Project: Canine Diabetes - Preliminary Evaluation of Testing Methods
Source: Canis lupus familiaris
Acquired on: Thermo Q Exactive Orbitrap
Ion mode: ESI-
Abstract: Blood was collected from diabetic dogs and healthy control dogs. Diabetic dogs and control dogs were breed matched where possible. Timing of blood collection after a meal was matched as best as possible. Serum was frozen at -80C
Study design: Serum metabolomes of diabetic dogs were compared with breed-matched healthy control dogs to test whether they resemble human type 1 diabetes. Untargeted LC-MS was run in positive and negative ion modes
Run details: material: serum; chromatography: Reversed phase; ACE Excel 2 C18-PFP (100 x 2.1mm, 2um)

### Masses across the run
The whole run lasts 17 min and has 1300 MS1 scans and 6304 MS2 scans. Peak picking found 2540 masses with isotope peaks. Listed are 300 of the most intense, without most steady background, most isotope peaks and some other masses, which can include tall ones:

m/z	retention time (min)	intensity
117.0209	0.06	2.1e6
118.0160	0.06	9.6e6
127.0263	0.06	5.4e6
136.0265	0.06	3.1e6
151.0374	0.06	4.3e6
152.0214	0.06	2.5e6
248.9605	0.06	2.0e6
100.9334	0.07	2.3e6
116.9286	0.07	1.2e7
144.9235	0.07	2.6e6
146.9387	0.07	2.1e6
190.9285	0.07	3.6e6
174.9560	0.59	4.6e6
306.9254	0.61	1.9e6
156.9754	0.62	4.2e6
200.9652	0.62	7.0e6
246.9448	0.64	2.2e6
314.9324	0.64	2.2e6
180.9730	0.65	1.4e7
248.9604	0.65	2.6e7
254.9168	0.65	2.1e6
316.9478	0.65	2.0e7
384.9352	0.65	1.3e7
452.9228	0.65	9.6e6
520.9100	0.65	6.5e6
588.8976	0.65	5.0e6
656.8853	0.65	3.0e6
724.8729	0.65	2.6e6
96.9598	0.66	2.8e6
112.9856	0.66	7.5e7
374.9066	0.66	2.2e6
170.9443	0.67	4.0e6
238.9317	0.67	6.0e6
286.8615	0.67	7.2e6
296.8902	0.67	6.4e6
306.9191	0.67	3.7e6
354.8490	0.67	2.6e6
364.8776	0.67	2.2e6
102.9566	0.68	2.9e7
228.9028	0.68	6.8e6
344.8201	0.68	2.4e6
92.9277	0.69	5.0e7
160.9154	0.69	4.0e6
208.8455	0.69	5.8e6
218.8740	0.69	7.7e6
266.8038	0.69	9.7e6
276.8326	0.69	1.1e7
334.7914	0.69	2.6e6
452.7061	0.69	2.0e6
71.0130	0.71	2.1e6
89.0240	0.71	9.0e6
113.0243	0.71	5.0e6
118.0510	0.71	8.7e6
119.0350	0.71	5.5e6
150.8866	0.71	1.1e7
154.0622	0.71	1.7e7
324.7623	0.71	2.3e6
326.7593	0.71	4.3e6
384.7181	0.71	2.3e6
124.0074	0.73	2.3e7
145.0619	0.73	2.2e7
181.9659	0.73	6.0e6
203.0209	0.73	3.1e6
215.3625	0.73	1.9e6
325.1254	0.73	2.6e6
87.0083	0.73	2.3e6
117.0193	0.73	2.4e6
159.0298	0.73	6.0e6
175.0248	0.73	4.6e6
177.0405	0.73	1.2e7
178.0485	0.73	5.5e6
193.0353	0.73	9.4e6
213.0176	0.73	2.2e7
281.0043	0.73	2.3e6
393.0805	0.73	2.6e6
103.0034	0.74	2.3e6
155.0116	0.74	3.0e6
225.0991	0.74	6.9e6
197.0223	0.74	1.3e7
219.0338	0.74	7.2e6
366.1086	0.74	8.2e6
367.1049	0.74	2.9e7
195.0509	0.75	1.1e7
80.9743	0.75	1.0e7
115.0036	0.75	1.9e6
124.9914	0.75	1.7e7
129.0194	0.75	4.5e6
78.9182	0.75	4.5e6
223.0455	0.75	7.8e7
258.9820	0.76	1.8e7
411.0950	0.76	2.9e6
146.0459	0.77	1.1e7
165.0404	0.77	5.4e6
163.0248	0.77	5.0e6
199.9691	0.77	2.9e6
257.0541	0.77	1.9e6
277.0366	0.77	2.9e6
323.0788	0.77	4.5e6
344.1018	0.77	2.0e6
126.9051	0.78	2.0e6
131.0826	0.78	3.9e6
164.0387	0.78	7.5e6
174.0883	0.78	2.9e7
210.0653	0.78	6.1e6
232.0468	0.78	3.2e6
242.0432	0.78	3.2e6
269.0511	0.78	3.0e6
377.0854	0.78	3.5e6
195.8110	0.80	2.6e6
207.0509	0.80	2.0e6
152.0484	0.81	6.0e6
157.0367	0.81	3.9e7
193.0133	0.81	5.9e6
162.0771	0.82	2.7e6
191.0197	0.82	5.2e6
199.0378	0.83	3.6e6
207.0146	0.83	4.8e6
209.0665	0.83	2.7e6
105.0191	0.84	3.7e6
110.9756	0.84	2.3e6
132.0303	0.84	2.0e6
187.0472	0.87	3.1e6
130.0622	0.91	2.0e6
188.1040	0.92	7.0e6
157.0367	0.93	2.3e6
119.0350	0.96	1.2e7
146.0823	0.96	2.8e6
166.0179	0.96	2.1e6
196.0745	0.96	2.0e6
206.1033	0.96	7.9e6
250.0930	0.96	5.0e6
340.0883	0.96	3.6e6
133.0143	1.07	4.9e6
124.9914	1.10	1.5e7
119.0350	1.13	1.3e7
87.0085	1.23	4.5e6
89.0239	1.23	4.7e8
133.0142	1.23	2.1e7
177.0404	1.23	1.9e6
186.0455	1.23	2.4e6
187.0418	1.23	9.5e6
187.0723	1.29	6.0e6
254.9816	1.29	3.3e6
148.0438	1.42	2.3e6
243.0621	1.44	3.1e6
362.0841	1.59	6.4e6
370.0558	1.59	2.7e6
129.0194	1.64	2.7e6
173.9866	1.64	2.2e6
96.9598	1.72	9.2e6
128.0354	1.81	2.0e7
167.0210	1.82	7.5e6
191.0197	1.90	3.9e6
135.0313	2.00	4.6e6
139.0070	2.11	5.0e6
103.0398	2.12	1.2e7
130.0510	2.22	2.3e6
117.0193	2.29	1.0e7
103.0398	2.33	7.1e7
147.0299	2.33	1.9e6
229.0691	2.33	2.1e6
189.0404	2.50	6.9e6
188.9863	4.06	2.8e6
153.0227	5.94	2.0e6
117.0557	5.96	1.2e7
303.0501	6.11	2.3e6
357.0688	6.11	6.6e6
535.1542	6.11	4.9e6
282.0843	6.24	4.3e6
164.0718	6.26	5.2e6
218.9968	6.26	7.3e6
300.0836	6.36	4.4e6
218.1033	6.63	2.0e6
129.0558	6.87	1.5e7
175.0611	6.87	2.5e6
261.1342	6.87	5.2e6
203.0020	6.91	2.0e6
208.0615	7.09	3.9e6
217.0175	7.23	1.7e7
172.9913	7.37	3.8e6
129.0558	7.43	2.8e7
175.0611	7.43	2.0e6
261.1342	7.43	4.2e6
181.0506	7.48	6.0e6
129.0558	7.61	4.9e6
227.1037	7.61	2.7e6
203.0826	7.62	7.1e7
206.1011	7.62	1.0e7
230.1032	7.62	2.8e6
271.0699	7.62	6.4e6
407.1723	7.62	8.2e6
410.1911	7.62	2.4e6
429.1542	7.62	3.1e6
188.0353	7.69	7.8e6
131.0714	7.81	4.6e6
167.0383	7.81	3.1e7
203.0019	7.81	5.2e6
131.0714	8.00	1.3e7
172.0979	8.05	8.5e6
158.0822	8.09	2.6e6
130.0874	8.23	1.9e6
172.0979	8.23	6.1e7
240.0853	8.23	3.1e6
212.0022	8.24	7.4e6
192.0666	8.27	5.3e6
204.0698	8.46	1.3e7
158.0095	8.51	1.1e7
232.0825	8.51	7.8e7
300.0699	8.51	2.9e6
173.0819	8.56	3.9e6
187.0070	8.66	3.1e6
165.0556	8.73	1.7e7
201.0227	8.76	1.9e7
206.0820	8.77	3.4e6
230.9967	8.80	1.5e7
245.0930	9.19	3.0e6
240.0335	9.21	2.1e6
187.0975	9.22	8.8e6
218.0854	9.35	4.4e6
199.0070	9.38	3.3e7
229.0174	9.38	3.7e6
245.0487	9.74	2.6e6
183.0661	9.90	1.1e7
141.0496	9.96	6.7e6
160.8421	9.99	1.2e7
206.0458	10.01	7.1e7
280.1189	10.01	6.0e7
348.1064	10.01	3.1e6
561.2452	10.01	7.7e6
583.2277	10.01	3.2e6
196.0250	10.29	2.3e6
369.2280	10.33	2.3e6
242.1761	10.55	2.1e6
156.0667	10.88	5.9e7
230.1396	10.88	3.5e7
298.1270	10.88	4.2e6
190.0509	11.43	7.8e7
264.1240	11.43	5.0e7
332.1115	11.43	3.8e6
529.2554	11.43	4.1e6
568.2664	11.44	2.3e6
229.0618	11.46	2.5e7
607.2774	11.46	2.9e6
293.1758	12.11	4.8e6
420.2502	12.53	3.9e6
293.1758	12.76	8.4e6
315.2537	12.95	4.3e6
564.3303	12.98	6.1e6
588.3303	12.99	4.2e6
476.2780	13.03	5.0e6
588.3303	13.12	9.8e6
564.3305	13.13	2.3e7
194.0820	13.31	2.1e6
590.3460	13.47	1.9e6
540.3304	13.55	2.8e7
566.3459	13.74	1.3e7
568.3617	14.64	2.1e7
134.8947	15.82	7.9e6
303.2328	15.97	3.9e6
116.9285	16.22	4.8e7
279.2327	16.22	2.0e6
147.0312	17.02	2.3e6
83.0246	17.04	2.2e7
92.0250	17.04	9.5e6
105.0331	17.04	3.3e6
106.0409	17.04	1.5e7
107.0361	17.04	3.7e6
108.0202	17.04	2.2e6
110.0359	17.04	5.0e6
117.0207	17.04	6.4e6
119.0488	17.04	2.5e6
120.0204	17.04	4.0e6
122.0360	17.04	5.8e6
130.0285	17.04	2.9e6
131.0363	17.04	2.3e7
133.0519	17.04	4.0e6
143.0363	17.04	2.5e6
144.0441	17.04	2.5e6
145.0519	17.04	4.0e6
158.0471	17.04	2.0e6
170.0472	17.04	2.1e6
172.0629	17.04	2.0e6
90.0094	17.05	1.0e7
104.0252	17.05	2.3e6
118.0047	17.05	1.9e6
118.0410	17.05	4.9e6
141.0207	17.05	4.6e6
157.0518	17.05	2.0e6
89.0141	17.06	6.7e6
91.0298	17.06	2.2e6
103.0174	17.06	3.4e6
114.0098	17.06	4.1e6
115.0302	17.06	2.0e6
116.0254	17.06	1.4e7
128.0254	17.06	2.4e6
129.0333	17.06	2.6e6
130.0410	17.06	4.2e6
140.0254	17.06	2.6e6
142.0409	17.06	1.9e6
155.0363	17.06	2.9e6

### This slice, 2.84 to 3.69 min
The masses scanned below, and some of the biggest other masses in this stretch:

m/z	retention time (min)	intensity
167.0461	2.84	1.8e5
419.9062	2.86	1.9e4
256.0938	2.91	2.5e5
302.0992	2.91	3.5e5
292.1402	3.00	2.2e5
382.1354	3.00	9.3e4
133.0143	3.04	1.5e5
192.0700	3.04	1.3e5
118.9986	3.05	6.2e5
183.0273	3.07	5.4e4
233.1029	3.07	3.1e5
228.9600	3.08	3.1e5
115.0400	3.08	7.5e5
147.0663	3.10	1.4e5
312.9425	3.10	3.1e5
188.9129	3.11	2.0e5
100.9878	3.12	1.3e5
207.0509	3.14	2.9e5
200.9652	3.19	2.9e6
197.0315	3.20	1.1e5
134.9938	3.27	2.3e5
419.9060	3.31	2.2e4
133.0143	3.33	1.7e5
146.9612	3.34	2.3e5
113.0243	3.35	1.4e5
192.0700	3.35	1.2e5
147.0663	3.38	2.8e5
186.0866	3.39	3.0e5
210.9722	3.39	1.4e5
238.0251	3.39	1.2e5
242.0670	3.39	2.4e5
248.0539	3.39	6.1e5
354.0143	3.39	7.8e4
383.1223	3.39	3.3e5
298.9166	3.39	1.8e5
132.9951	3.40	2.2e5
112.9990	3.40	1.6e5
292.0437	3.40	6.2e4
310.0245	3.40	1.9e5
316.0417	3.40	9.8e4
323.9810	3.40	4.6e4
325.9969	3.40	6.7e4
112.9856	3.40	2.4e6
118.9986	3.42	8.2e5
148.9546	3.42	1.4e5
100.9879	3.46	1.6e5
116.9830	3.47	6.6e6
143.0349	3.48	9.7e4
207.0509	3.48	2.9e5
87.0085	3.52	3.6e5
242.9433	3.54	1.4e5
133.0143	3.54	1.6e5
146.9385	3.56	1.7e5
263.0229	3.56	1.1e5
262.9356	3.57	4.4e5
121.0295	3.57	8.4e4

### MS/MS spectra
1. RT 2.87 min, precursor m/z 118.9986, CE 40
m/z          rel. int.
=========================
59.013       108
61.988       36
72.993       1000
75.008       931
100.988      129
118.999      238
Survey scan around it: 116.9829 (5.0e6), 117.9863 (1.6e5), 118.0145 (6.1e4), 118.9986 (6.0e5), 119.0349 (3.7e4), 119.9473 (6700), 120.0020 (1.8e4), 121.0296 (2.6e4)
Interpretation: The ion is C3H3O5-.
Peak formulas, by exact mass:
- 118.999 C3H3O5- precursor
- 100.988 C3HO4-
- 75.008 C2H3O3-
- 72.993 C2HO3-

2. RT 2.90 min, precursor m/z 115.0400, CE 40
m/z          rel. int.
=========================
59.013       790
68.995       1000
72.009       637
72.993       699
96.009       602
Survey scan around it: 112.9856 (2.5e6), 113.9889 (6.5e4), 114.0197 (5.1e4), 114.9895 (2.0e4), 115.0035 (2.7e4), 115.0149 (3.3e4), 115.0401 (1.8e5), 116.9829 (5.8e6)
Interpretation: The ion is C5H7O3-. Some main peaks are unassigned, so the spectrum may be mixed.

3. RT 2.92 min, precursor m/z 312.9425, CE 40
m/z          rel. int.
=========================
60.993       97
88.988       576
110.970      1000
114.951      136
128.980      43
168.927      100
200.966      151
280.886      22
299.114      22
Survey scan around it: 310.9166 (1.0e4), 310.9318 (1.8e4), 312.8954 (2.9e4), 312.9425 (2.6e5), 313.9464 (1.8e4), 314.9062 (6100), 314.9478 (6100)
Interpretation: Likely inorganic or metal-containing ion.

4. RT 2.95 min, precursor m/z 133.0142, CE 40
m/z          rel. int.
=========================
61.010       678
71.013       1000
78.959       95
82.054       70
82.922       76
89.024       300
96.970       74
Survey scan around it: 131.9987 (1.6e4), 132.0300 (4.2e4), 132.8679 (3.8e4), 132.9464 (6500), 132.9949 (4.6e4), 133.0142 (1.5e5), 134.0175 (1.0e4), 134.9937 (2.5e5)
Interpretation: The ion is C4H5O5-.
Peak formulas, by exact mass:
- 89.024 C3H5O3-
- 71.013 C3H3O2-

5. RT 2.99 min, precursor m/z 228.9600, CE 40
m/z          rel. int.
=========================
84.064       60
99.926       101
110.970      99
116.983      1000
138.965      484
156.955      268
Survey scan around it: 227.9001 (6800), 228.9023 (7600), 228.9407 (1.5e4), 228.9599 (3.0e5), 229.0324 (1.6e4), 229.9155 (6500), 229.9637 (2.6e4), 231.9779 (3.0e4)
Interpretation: Likely inorganic or metal-containing ion.

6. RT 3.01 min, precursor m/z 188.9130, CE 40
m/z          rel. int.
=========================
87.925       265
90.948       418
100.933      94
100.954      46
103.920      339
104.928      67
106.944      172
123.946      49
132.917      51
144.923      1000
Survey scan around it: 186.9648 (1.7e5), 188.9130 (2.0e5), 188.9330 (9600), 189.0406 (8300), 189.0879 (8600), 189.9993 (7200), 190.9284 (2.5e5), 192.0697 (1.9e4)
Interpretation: Likely inorganic or metal-containing ion.

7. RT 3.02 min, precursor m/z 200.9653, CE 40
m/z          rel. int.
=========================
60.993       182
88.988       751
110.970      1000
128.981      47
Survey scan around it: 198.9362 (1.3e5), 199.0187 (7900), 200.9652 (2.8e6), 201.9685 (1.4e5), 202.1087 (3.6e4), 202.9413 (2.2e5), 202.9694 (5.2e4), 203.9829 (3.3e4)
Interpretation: Likely inorganic or metal-containing ion.

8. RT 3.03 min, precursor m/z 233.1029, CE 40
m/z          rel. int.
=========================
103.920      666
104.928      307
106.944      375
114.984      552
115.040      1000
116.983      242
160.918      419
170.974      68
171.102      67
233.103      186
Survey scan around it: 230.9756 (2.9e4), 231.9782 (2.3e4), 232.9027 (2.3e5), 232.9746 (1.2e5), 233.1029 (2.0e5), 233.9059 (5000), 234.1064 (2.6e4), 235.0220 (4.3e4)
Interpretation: Tentative composition C10H17O6-. Some main peaks are unassigned, so the spectrum may be mixed. The spectrum may be mixed.

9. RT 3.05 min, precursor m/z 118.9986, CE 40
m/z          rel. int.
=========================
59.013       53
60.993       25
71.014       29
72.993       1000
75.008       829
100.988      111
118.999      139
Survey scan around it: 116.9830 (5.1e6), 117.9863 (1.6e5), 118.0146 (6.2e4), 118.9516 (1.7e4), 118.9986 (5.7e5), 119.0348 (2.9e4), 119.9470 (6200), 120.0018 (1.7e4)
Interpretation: The ion is C3H3O5-.
Peak formulas, by exact mass:
- 118.999 C3H3O5- precursor
- 100.988 C3HO4-
- 75.008 C2H3O3-
- 72.993 C2HO3-

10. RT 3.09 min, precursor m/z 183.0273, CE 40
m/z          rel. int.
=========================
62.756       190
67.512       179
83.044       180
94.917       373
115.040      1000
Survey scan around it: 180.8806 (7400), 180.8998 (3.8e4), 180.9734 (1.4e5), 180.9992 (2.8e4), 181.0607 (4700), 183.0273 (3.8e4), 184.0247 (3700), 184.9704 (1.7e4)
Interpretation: Tentative composition C6H8NaO5-. This ion alone may not settle the call.
Peak formulas, by exact mass:
- 115.040 C5H7O3-

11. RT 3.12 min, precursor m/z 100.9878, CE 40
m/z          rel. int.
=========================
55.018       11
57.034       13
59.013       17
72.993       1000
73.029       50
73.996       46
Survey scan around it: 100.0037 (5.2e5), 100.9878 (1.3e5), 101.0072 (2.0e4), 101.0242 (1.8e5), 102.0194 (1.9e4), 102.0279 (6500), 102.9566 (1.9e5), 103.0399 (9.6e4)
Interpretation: C3HO4-; most likely C3H2O4 as [M-H]-. No structure assigned.
Peak formulas, by exact mass:
- 72.993 C2HO3-
Possible structures (probability):
- 4-hydroxyoxetane-2,3-dione, O=C1OC(O)C1=O as [M-H]- 13%
- 2,3-Dioxopropanoic acid, O=CC(=O)C(=O)O as [M-H]- 9%
- 2,5,6-trioxatricyclo[2.1.1.01,4]hexan-3-ol, OC1OC23OC12O3 as [M-H]- 6%
- formyl 2-oxoacetate, O=COC(=O)C=O as [M-H]- 4%
- Tartronic acid, O=C(O)C(O)C(=O)O as [M-H-H2O]- 3%
- not listed 65%

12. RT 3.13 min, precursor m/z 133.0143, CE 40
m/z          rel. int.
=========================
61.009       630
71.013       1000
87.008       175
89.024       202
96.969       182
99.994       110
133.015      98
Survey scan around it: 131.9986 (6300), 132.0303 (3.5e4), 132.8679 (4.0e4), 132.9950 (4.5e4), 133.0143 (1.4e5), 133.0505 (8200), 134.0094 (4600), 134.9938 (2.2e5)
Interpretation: The ion is C4H5O5-.
Peak formulas, by exact mass:
- 133.015 C4H5O5- precursor
- 89.024 C3H5O3-
- 87.008 C3H3O3-
- 71.013 C3H3O2-

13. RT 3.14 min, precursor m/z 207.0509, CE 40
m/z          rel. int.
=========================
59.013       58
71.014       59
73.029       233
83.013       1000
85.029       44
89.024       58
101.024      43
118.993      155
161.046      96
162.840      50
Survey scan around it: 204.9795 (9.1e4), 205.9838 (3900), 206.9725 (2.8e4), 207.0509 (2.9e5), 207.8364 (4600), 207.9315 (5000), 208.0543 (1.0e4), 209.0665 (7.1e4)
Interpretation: The ion is C7H11O7-.
Peak formulas, by exact mass:
- 161.046 C6H9O5-
- 101.024 C4H5O3-
- 89.024 C3H5O3-
- 85.029 C4H5O2-
- 83.013 C4H3O2-
- 73.029 C3H5O2-
- 71.014 C3H3O2-
- 59.013 C2H3O2-

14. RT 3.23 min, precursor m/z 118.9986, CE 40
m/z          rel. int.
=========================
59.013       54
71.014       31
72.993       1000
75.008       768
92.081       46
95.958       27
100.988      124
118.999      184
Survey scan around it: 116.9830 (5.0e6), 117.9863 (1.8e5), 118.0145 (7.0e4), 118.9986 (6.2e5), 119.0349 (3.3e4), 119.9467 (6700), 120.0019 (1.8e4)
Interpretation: The ion is C3H3O5-.
Peak formulas, by exact mass:
- 118.999 C3H3O5- precursor
- 100.988 C3HO4-
- 75.008 C2H3O3-
- 72.993 C2HO3-

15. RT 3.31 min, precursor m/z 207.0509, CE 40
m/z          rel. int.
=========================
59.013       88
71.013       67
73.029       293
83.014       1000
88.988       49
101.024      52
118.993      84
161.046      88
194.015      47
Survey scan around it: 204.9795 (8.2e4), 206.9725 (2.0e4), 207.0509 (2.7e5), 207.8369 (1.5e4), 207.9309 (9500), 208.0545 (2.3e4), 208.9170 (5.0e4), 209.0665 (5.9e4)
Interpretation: The ion is C7H11O7-.
Peak formulas, by exact mass:
- 161.046 C6H9O5-
- 101.024 C4H5O3-
- 88.988 C2HO4-
- 83.014 C4H3O2-
- 73.029 C3H5O2-
- 71.013 C3H3O2-
- 59.013 C2H3O2-

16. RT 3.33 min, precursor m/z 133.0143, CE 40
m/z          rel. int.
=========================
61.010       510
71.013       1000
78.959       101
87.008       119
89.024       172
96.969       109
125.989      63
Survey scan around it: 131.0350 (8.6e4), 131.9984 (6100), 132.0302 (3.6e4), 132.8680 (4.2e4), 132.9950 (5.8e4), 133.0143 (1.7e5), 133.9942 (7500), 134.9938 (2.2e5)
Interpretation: The ion is C4H5O5-.
Peak formulas, by exact mass:
- 89.024 C3H5O3-
- 87.008 C3H3O3-
- 71.013 C3H3O2-

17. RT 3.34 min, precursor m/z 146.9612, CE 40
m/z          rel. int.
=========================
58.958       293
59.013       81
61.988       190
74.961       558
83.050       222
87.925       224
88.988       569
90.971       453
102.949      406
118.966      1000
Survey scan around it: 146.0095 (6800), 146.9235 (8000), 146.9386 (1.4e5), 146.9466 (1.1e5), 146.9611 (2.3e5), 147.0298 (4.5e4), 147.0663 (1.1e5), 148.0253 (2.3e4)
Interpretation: Likely inorganic or metal-containing ion. The spectrum may be mixed.

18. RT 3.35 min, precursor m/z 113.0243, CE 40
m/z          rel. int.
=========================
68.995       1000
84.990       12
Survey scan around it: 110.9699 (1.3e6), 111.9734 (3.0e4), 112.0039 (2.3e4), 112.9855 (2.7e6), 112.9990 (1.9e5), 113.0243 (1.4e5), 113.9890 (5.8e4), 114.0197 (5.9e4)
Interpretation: C5H5O3-; most likely C5H6O3 as [M-H]-. No structure assigned. Some main peaks are unassigned, so the spectrum may be mixed. The spectrum may be mixed.

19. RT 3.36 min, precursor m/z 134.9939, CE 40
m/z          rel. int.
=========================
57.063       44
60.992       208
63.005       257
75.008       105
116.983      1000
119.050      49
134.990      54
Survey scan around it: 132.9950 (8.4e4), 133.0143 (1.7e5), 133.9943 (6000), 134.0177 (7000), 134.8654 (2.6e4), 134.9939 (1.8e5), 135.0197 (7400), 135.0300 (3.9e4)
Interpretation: Tentative composition C3H3O6-.
Peak formulas, by exact mass:
- 116.983 C3HO5-
- 60.992 CHO3-

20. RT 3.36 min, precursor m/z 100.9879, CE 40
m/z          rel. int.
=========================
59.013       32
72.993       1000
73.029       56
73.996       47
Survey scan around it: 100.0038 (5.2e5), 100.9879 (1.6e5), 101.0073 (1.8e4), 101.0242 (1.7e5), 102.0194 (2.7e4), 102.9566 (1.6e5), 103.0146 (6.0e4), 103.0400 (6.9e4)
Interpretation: C3HO4-; most likely C3H2O4 as [M-H]-. No structure assigned.
Peak formulas, by exact mass:
- 72.993 C2HO3-
Possible structures (probability):
- 4-hydroxyoxetane-2,3-dione, O=C1OC(O)C1=O as [M-H]- 13%
- 2,3-Dioxopropanoic acid, O=CC(=O)C(=O)O as [M-H]- 9%
- 2,5,6-trioxatricyclo[2.1.1.01,4]hexan-3-ol, OC1OC23OC12O3 as [M-H]- 6%
- formyl 2-oxoacetate, O=COC(=O)C=O as [M-H]- 4%
- Tartronic acid, O=C(O)C(O)C(=O)O as [M-H-H2O]- 3%
- not listed 65%

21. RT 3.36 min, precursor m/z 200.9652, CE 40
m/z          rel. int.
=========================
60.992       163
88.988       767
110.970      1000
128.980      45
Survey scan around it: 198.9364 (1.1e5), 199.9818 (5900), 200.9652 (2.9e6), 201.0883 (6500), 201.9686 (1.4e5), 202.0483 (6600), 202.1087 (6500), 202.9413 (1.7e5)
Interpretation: Likely inorganic or metal-containing ion.

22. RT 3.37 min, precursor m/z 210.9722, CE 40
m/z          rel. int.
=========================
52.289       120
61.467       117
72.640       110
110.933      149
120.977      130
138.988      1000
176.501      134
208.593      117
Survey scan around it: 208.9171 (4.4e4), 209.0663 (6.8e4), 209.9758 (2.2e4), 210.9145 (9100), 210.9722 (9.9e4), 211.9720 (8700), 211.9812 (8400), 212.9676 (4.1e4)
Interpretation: Likely inorganic or metal-containing ion. This scan alone may not settle the call.

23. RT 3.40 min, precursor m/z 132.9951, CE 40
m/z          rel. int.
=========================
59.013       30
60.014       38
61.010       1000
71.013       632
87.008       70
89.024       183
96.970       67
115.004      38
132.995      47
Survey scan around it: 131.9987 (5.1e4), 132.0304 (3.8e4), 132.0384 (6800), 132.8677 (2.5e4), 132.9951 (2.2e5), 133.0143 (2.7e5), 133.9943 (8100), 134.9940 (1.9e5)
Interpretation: No confident match or formula. The spectrum may be mixed.

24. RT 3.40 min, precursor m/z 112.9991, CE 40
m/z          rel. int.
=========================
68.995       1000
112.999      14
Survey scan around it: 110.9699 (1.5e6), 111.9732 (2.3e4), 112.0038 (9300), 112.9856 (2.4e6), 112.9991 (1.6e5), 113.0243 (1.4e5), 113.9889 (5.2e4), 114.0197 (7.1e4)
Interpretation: Tentative composition C3HN2O3-. This scan alone may not settle the call. Some main peaks are unassigned, so the spectrum may be mixed. The spectrum may be mixed.

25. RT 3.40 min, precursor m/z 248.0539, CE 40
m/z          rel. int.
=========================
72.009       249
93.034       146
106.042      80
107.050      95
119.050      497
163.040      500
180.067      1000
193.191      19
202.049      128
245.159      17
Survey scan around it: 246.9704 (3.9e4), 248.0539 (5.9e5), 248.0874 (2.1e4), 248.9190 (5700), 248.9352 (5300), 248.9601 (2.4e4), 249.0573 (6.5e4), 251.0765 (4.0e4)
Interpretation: The ion is C10H11NNaO5-. This ion alone may not settle the call.
Peak formulas, by exact mass:
- 202.049 C9H9NNaO3-
- 180.067 C9H10NO3-
- 163.040 C9H7O3-
- 119.050 C8H7O-
- 107.050 C7H7O-
- 93.034 C6H5O-
- 72.009 C2H2NO2-

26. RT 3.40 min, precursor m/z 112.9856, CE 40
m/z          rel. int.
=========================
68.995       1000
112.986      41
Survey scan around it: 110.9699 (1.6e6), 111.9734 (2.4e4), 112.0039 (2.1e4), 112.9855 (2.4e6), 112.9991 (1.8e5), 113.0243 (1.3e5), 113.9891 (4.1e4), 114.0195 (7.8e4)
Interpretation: [M-H]- of C2HF3O2, probably Trifluoroacetic acid, O=C(O)C(F)(F)F. This scan alone may not settle the call.
Peak formulas, by exact mass:
- 112.986 C2F3O2- precursor
- 68.995 CF3-
Possible structures for C2HF3O2 [M-H]- (probability):
- Trifluoroacetic acid, O=C(O)C(F)(F)F 77%
- not listed 23%

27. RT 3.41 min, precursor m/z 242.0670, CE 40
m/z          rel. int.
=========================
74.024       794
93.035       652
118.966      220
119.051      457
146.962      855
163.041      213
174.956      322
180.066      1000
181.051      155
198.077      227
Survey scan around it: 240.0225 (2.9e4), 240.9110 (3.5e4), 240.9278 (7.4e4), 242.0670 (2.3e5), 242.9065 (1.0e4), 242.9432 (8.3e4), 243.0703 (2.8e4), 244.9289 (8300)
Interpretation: The ion is C10H12NO6-.
Peak formulas, by exact mass:
- 198.077 C9H12NO4-
- 181.051 C9H9O4-
- 180.066 C9H10NO3-
- 163.041 C9H7O3-
- 119.051 C8H7O-
- 93.035 C6H5O-
- 74.024 C2H4NO2-

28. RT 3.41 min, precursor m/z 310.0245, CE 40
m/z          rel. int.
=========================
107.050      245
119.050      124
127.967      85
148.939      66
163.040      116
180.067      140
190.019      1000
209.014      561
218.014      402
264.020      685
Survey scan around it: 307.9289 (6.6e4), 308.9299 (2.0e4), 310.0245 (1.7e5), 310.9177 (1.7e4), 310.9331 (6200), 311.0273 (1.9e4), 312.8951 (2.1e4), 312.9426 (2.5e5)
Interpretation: Neutral losses: CH2O2 to 264.020.

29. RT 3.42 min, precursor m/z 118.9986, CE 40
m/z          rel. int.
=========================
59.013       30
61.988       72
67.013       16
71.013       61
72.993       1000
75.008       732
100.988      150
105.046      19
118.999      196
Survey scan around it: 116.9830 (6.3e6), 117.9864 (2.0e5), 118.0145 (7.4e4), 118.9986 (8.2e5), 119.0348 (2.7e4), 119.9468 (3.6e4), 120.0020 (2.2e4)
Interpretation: The ion is C3H3O5-.
Peak formulas, by exact mass:
- 118.999 C3H3O5- precursor
- 100.988 C3HO4-
- 75.008 C2H3O3-
- 72.993 C2HO3-

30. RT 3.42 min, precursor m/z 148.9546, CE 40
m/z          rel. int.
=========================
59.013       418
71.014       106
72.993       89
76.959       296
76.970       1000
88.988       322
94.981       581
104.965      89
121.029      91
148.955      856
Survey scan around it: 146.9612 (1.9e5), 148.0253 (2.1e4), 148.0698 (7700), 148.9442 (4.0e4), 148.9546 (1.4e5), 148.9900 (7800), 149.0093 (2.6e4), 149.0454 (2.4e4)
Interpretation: Likely inorganic or metal-containing ion.

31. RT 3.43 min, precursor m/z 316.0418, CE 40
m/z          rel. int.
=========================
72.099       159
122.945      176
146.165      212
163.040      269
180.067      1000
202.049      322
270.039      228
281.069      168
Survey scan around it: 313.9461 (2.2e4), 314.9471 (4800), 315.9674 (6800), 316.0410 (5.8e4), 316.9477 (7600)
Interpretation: Candidate ion formulas, none certain: C10H10N3O9-, score 0.70. Assuming C10H10N3O9-: assigned product ions: 180.067 C9H10NO3-, 163.040 C9H7O3-.

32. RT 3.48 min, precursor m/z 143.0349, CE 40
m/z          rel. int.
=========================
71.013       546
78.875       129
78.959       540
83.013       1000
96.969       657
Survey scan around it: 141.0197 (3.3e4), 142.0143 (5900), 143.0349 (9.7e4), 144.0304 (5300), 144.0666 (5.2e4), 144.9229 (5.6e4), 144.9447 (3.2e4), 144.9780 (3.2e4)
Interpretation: The ion is C6H7O4-.
Peak formulas, by exact mass:
- 83.013 C4H3O2-
- 71.013 C3H3O2-

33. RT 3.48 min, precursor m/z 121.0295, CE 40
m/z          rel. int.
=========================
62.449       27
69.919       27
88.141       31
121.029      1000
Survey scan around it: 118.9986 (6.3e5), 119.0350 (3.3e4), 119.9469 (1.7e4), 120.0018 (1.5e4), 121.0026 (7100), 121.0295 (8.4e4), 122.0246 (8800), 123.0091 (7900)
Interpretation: The ion is C7H5O2-. This scan alone may not settle the call.

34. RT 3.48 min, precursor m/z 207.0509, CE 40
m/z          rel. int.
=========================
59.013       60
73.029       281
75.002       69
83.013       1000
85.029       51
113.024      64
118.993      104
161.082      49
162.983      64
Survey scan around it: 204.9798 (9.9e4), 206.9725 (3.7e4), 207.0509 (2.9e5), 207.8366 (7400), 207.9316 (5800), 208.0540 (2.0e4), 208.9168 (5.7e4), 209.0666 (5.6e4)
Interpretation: The ion is C7H11O7-.
Peak formulas, by exact mass:
- 113.024 C5H5O3-
- 85.029 C4H5O2-
- 83.013 C4H3O2-
- 73.029 C3H5O2-
- 59.013 C2H3O2-

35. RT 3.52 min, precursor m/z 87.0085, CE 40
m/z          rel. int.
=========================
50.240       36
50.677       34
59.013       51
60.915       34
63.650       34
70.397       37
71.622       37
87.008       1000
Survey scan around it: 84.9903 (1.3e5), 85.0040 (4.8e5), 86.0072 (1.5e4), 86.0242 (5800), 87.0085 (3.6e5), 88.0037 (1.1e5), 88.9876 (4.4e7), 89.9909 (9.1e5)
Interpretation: The ion is C3H3O3-. This ion alone may not settle the call.

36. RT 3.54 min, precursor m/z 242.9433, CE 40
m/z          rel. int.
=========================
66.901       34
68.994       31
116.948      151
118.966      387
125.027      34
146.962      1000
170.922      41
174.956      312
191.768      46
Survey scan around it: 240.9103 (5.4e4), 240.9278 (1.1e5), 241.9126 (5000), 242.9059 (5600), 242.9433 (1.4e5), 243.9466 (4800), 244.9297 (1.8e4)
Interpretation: Likely inorganic or metal-containing ion.

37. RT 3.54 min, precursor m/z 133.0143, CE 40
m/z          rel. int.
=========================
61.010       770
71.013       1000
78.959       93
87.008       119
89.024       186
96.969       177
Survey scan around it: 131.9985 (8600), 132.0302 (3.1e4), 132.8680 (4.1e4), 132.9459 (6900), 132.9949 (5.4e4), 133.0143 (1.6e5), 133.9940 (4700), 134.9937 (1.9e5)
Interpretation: The ion is C4H5O5-.
Peak formulas, by exact mass:
- 89.024 C3H5O3-
- 87.008 C3H3O3-
- 71.013 C3H3O2-

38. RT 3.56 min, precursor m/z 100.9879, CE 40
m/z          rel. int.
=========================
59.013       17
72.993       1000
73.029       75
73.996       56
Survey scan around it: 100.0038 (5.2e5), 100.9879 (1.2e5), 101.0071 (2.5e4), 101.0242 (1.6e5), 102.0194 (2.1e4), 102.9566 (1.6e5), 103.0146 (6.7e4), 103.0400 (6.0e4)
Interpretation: C3HO4-; most likely C3H2O4 as [M-H]-. No structure assigned.
Peak formulas, by exact mass:
- 72.993 C2HO3-
Possible structures (probability):
- 4-hydroxyoxetane-2,3-dione, O=C1OC(O)C1=O as [M-H]- 13%
- 2,3-Dioxopropanoic acid, O=CC(=O)C(=O)O as [M-H]- 9%
- 2,5,6-trioxatricyclo[2.1.1.01,4]hexan-3-ol, OC1OC23OC12O3 as [M-H]- 6%
- formyl 2-oxoacetate, O=COC(=O)C=O as [M-H]- 4%
- Tartronic acid, O=C(O)C(O)C(=O)O as [M-H-H2O]- 3%
- not listed 65%

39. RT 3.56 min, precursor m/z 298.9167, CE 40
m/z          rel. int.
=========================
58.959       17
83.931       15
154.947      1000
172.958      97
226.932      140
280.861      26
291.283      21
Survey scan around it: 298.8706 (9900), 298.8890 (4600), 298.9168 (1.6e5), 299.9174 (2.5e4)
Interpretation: Likely inorganic or metal-containing ion.

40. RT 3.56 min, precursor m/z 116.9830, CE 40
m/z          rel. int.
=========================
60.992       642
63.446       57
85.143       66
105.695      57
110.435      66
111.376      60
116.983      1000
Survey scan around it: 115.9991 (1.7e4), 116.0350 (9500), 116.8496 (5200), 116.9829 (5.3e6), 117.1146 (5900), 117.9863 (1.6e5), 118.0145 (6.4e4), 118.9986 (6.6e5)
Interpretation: C3HO5-; most likely C3H2O5 as [M-H]-. No structure assigned. This scan alone may not settle the call.
Peak formulas, by exact mass:
- 116.983 C3HO5- precursor
- 60.992 CHO3-
Possible structures for C3H2O5 [M-H]- (probability):
- Mesoxalic acid, O=C(O)C(=O)C(=O)O 22%
- not listed 78%

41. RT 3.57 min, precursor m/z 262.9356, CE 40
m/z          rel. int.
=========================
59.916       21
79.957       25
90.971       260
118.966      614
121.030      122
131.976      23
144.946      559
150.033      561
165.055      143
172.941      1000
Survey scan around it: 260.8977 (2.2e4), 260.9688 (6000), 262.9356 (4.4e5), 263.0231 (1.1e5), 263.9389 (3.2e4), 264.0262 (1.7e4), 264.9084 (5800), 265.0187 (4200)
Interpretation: Likely inorganic or metal-containing ion.

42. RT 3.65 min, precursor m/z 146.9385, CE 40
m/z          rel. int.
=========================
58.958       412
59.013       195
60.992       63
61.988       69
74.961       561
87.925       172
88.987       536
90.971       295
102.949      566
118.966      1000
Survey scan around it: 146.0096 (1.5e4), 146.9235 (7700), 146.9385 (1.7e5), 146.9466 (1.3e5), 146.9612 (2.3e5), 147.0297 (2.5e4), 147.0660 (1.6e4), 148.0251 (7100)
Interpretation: Likely inorganic or metal-containing ion. The spectrum may be mixed.

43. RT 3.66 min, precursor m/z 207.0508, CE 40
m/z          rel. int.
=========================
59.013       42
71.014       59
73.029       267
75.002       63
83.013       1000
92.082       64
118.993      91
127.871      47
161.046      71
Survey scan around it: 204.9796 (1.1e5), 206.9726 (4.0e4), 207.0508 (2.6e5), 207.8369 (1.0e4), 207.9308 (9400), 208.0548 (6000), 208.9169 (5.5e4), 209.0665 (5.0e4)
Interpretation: The ion is C7H11O7-.
Peak formulas, by exact mass:
- 161.046 C6H9O5-
- 83.013 C4H3O2-
- 73.029 C3H5O2-
- 71.014 C3H3O2-
- 59.013 C2H3O2-

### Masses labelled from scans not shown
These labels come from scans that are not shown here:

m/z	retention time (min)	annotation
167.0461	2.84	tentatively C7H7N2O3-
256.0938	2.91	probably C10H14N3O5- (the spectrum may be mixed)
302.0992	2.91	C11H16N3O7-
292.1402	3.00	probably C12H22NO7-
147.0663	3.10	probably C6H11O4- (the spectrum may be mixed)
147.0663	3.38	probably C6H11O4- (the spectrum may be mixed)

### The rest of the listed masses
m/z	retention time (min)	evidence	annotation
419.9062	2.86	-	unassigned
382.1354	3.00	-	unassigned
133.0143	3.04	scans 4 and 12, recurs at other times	C4H5O5- (perhaps background, or a peak's tail)
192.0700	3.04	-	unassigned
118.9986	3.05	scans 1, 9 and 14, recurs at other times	C3H3O5- (perhaps background, or a peak's tail)
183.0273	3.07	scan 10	tentatively C6H8NaO5-
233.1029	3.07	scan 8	tentatively C10H17O6- (the spectrum may be mixed)
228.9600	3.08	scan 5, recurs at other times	probably an inorganic or metal-containing ion (perhaps background, or a peak's tail)
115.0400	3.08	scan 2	probably C5H7O3- (the spectrum may be mixed)
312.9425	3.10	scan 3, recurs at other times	probably an inorganic or metal-containing ion (perhaps background, or a peak's tail)
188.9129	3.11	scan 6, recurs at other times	probably an inorganic or metal-containing ion (perhaps background, or a peak's tail)
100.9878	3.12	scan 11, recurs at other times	probably C3H2O4 [M-H]- (perhaps background, or a peak's tail)
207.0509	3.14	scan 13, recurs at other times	C7H11O7- (perhaps background, or a peak's tail)
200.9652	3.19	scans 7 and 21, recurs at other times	probably an inorganic or metal-containing ion (perhaps background, or a peak's tail)
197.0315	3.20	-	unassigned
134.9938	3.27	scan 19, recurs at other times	tentatively C3H3O6- (perhaps background, or a peak's tail)
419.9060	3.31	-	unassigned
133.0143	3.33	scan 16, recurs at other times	C4H5O5- (perhaps background, or a peak's tail)
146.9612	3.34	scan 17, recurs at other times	probably an inorganic or metal-containing ion (perhaps background, or a peak's tail)
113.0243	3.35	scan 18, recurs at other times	probably C5H6O3 [M-H]- (the spectrum may be mixed) (perhaps background, or a peak's tail)
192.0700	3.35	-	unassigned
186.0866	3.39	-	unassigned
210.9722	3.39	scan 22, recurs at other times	probably an inorganic or metal-containing ion (perhaps background, or a peak's tail)
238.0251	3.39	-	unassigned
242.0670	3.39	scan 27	C10H12NO6-
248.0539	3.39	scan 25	probably C10H11NNaO5-
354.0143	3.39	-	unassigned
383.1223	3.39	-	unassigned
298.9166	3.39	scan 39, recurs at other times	probably an inorganic or metal-containing ion (perhaps background, or a peak's tail)
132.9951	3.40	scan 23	unassigned
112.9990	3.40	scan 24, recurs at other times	tentatively C3HN2O3- (the spectrum may be mixed) (perhaps background, or a peak's tail)
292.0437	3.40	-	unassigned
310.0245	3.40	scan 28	unassigned
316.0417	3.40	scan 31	unassigned
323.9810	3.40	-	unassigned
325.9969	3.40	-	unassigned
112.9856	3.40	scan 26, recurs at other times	likely Trifluoroacetic acid, C2HF3O2 [M-H]-, usually a lab contaminant (perhaps background, or a peak's tail)
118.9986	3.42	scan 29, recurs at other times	C3H3O5- (perhaps background, or a peak's tail)
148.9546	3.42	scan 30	probably an inorganic or metal-containing ion
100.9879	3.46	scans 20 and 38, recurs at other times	probably C3H2O4 [M-H]- (perhaps background, or a peak's tail)
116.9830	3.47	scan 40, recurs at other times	probably C3H2O5 [M-H]- (perhaps background, or a peak's tail)
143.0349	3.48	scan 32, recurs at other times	C6H7O4- (perhaps background, or a peak's tail)
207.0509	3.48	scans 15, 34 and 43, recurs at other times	C7H11O7- (perhaps background, or a peak's tail)
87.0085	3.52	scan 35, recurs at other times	probably C3H3O3- (perhaps background, or a peak's tail)
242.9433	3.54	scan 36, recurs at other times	probably an inorganic or metal-containing ion (perhaps background, or a peak's tail)
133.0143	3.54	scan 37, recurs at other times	C4H5O5- (perhaps background, or a peak's tail)
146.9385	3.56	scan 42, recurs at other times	probably an inorganic or metal-containing ion (perhaps background, or a peak's tail)
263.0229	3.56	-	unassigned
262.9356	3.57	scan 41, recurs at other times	probably an inorganic or metal-containing ion (perhaps background, or a peak's tail)
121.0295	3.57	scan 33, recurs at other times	probably C7H5O2- (perhaps background, or a peak's tail)